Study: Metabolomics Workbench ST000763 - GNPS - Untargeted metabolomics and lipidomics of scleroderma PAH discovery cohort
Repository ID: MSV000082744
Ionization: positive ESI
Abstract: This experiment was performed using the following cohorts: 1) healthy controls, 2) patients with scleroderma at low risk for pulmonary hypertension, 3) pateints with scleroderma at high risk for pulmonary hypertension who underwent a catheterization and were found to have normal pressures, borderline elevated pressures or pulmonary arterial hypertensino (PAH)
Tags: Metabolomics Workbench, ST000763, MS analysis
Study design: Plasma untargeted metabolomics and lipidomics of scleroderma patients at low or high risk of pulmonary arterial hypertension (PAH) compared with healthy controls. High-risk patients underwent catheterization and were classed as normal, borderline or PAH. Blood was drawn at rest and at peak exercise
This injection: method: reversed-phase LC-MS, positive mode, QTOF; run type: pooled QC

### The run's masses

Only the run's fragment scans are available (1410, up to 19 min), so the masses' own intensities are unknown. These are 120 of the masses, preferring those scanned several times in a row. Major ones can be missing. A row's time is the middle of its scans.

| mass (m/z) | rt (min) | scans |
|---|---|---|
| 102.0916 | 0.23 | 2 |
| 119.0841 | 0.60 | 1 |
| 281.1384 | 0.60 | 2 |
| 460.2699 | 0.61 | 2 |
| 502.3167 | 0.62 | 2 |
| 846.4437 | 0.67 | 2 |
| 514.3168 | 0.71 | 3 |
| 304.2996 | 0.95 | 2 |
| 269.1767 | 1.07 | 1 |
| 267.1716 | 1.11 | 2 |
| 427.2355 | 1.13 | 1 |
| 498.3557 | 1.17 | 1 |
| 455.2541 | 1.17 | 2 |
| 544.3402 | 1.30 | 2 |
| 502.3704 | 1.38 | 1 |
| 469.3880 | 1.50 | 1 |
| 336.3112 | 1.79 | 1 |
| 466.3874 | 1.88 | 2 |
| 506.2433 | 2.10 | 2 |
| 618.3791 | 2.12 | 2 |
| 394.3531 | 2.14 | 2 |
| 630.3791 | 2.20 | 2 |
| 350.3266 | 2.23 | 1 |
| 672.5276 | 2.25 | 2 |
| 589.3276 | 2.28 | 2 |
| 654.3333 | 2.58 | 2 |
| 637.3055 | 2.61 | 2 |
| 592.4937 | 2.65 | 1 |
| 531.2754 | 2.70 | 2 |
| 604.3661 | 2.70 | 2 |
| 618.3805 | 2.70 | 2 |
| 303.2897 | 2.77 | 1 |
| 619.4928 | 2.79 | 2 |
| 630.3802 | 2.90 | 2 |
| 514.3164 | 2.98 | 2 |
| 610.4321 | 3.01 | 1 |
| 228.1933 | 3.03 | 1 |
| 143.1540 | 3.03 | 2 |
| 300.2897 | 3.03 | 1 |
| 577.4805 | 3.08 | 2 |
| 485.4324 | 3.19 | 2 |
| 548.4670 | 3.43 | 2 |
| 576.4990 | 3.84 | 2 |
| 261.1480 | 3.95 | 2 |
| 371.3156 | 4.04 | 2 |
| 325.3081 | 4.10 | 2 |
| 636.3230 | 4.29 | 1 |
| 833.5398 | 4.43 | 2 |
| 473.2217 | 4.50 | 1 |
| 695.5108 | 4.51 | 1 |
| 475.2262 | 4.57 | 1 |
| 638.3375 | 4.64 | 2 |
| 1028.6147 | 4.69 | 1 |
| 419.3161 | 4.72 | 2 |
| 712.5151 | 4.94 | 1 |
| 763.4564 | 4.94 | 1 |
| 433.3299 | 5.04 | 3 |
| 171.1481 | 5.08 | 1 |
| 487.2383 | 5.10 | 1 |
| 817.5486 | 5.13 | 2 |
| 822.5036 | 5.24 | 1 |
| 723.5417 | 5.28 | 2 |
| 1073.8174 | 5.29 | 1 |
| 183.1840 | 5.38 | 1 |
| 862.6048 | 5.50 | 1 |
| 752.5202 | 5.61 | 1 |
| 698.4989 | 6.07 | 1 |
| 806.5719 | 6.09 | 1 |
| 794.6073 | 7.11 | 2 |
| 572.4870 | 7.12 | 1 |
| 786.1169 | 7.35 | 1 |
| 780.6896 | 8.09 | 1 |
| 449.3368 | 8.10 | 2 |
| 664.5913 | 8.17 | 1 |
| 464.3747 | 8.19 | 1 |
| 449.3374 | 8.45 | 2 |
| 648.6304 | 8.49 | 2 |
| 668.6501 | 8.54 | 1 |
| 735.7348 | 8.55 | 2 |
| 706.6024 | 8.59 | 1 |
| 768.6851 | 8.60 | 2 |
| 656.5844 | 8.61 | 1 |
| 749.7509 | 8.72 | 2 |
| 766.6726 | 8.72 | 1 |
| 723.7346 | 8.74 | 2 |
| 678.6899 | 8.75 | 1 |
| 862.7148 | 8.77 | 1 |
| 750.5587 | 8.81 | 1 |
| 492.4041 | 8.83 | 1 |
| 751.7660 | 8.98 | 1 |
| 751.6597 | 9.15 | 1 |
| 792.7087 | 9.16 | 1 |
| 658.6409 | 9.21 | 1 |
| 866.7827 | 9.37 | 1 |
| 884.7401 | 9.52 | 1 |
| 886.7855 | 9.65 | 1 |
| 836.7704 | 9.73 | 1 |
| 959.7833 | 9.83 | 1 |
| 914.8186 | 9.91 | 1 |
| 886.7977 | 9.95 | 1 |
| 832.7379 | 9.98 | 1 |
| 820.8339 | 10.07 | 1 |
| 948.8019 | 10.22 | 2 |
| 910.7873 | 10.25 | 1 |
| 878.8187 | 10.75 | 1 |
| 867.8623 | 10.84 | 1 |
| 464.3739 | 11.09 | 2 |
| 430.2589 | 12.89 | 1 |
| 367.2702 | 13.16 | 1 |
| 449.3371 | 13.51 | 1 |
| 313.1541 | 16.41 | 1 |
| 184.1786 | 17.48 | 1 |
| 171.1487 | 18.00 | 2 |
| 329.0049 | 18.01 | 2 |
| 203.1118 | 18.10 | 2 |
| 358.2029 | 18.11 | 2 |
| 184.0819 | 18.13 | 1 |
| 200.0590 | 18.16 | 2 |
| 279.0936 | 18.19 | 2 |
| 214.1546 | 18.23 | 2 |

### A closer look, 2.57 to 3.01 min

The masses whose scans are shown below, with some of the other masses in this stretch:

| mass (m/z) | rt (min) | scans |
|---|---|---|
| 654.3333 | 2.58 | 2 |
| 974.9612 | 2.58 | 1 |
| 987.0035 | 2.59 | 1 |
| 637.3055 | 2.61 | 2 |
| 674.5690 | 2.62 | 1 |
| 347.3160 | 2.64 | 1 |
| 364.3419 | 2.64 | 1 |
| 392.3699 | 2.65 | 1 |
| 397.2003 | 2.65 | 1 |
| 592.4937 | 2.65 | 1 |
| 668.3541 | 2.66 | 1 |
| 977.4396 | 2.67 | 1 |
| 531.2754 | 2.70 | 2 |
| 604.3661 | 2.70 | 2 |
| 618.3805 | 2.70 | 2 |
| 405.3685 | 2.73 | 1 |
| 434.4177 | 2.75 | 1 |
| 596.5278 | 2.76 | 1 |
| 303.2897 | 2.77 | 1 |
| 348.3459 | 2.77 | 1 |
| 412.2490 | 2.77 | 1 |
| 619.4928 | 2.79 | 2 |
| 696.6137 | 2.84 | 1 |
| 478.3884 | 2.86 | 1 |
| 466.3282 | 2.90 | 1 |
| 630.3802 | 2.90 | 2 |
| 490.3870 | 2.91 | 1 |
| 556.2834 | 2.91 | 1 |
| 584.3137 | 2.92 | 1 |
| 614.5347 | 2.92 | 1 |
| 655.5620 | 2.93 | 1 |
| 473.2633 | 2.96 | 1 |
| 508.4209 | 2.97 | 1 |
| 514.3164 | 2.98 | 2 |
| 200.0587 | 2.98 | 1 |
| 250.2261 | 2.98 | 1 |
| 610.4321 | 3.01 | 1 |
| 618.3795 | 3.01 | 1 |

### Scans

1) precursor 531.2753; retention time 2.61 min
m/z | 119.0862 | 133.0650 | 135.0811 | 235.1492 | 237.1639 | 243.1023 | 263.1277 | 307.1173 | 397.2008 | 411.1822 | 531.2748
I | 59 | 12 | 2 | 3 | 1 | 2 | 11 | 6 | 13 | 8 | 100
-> Ion formula probably C33H39O6+. Another ion of the same compound would help confirm this.
Assigned peaks: 531.2748 precursor; 411.1822 C24H27O6+; 397.2008 C24H29O5+; 307.1173 C16H19O6+; 263.1277 C15H19O4+; 235.1492 C18H19+; 133.0650 C9H9O+; 119.0862 C9H11+

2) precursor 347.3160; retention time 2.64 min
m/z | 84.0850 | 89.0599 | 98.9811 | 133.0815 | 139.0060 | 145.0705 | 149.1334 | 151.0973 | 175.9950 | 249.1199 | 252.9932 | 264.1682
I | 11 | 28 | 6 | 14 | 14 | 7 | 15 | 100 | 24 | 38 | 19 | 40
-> Ion formula probably C20H43O4+.

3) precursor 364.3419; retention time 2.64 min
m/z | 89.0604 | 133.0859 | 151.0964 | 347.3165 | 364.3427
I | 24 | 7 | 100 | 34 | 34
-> [M+NH4]+ of C20H42O4; probably 2-[2-(2-tetradecoxyethoxy)ethoxy]ethanol, CCCCCCCCCCCCCCOCCOCCOCCO or a near isomer. Class: Organooxygen compounds.
Assigned peaks: 364.3427 precursor; 347.3165 C20H43O4+; 151.0964 C6H15O4+

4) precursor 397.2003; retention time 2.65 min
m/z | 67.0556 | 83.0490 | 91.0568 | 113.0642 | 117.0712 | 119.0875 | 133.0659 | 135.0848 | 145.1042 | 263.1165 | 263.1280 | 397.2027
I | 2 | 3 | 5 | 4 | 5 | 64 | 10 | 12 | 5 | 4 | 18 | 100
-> The ion is C24H29O5+. A better scan would help confirm this.

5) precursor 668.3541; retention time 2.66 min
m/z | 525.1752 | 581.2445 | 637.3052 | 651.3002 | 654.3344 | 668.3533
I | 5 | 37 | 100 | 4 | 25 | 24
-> Ranked ion formulas (unconfirmed): C30H54NO15+, score 0.10.

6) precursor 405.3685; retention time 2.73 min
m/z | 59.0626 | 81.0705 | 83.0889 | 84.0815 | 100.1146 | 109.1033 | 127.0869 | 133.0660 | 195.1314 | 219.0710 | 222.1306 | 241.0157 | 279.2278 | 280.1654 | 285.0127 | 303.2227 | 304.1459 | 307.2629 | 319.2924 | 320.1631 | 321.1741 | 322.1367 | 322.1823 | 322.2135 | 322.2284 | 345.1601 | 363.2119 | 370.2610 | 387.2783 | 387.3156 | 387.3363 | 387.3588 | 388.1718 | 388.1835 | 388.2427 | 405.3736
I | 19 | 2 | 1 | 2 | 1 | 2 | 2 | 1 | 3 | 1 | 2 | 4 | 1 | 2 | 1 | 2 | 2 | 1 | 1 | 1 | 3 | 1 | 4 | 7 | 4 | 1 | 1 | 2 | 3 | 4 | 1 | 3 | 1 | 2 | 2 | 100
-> Losses from the precursor: H2O to 387.3588. Fragments with one fitting formula: 84.0815 C5H10N+, 81.0705 C6H9+.

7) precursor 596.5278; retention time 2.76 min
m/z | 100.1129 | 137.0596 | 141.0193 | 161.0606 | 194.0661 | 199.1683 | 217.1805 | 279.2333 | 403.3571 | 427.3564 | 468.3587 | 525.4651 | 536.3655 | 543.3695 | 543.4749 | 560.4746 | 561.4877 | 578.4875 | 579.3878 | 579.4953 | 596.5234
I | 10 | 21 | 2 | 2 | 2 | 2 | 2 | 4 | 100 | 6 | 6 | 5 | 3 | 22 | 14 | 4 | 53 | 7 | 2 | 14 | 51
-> Ranked ion formulas (unconfirmed): C36H70NO5+, score 0.54. If C36H70NO5+: assigned product ions: 579.4953 C36H67O5+, 561.4877 C36H65O4+, 543.4749 C36H63O3+, 525.4651 C36H61O2+, 137.0596 C8H9O2+. Losses from the precursor: H2O + NH3 to 561.4877.

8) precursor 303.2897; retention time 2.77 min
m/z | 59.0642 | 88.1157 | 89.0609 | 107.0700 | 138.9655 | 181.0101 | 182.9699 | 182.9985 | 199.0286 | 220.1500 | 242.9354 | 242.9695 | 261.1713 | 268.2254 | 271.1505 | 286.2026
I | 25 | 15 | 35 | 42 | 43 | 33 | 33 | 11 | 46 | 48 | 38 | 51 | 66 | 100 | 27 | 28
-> Ion formula probably C18H39O3+. Another ion of the same compound would help confirm this. Some main peaks are unassigned, so the spectrum may be mixed.

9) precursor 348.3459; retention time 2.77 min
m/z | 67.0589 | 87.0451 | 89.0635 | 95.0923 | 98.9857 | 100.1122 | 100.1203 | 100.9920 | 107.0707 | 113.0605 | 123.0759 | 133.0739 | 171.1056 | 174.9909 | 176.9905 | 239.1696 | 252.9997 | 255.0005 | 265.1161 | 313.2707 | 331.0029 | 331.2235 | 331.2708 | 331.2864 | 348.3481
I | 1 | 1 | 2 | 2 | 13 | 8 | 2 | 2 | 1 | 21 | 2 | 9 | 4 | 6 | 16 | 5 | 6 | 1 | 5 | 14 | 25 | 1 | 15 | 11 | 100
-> Fragments with one fitting formula: 113.0605 C6H9O2+, 100.1122 C6H14N+.

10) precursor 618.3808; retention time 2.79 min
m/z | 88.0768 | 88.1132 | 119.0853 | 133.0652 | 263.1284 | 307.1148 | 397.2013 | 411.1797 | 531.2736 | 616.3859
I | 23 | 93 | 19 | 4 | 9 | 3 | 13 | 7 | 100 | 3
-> Ranked ion formulas (unconfirmed): C38H52NO6+, score 0.23. Fragments with one fitting formula: 119.0853 C9H11+, 88.1132 C5H14N+, 88.0768 C4H10NO+.

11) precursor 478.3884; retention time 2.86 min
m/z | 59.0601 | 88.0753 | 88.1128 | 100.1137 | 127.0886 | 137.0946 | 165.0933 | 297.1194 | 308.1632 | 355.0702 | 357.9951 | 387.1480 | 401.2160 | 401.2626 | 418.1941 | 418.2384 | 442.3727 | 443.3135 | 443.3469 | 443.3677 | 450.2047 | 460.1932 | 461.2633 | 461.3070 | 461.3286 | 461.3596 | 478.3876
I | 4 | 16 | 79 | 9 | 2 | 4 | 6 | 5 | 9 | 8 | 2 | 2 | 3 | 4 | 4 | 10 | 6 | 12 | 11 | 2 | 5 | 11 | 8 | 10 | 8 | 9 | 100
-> Ion formula probably C29H52NO4+. Class: Steroids and steroid derivatives.
Assigned peaks: 478.3876 precursor; 461.3596 C29H49O4+; 88.1128 C5H14N+; 88.0753 C4H10NO+

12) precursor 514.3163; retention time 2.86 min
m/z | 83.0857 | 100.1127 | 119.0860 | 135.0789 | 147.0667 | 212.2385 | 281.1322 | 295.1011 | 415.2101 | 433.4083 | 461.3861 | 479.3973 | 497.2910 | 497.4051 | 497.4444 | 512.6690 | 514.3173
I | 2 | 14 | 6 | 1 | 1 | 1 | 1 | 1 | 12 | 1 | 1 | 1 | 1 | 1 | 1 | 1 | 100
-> Fragments with one fitting formula: 119.0860 C9H11+, 100.1127 C6H14N+, 83.0857 C6H11+.

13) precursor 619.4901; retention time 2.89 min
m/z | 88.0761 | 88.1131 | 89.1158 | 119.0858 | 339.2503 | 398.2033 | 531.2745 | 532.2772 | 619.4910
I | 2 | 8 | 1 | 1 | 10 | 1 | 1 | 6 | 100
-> Fragments with one fitting formula: 119.0858 C9H11+, 88.1131 C5H14N+, 88.0761 C4H10NO+.

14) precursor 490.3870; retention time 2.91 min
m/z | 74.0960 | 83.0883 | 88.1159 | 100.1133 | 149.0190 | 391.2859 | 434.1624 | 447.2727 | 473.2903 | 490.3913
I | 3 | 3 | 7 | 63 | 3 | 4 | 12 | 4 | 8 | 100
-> Ion formula probably C30H52NO4+. A better scan would help confirm this.
Assigned peaks: 490.3913 precursor; 391.2859 C24H39O4+; 100.1133 C6H14N+; 74.0960 C4H12N+

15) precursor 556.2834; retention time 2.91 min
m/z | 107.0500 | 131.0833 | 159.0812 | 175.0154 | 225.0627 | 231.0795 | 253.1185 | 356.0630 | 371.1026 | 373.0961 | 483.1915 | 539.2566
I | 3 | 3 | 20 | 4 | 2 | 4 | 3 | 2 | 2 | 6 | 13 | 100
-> Ranked ion formulas (unconfirmed): C28H43N3NaO5S+, score 0.08. Losses from the precursor: NH3 to 539.2566.

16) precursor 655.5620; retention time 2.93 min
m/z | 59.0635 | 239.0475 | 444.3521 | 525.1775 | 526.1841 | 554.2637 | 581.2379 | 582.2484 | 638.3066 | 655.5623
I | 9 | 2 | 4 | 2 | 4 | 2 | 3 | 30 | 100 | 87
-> The ion is C38H75N2O6+. Another ion of the same compound would help confirm this.

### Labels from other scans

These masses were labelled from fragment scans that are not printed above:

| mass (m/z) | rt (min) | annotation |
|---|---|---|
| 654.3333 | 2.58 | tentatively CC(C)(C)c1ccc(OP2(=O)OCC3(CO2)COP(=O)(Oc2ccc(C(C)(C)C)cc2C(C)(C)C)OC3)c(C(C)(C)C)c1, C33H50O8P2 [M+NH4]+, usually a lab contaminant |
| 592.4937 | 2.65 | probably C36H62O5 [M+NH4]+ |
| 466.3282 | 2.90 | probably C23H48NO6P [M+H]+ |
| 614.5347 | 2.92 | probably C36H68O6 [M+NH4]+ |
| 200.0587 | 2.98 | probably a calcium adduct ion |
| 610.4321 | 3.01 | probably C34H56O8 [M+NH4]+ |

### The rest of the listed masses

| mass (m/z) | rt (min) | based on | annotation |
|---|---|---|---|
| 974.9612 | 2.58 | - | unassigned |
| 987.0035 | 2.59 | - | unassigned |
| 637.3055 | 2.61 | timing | probably [M+H]+ of the molecule that gives 654.3333 (C33H50O8P2), usually a lab contaminant |
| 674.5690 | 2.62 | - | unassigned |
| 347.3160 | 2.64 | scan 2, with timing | probably [M+H]+ of the molecule that gives 364.3419 (likely 2-[2-(2-tetradecoxyethoxy)ethoxy]ethanol or an isomer), usually a lab contaminant |
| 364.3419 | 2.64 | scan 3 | likely 2-[2-(2-tetradecoxyethoxy)ethoxy]ethanol or an isomer, C20H42O4 [M+NH4]+, usually a lab contaminant |
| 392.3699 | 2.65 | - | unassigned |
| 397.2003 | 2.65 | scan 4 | probably C24H29O5+ |
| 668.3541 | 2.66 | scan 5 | unassigned |
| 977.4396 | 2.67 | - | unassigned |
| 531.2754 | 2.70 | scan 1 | tentatively C33H39O6+ |
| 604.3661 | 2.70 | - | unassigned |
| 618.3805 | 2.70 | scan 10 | unassigned |
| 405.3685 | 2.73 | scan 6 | unassigned |
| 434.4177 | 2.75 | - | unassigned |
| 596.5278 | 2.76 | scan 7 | unassigned |
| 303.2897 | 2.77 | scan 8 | tentatively C18H39O3+ (the spectrum may be mixed) |
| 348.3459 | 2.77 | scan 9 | unassigned |
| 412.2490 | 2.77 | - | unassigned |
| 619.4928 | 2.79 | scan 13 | unassigned |
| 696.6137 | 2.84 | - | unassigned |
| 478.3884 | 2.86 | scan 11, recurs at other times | tentatively C29H52NO4+ (perhaps background, or a peak's tail) |
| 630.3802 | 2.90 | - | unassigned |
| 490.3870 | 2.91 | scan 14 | tentatively C30H52NO4+ |
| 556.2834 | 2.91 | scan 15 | unassigned |
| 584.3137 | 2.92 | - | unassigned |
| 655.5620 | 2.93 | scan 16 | probably C38H75N2O6+ |
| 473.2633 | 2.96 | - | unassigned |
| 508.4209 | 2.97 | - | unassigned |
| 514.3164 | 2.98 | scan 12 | unassigned |
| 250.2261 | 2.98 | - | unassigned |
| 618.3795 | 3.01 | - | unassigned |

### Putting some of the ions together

- At 2.58 min, 2 masses probably come from one molecule, tentatively CC(C)(C)c1ccc(OP2(=O)OCC3(CO2)COP(=O)(Oc2ccc(C(C)(C)C)cc2C(C)(C)C)OC3)c(C(C)(C)C)c1 (C33H50O8P2), usually a lab contaminant: 654.3333 [M+NH4]+ and 637.3055 [M+H]+.
- At 2.64 min, 2 masses probably come from one molecule, likely 2-[2-(2-tetradecoxyethoxy)ethoxy]ethanol or an isomer (C20H42O4), usually a lab contaminant: 364.3419 [M+NH4]+ and 347.3160 [M+H]+.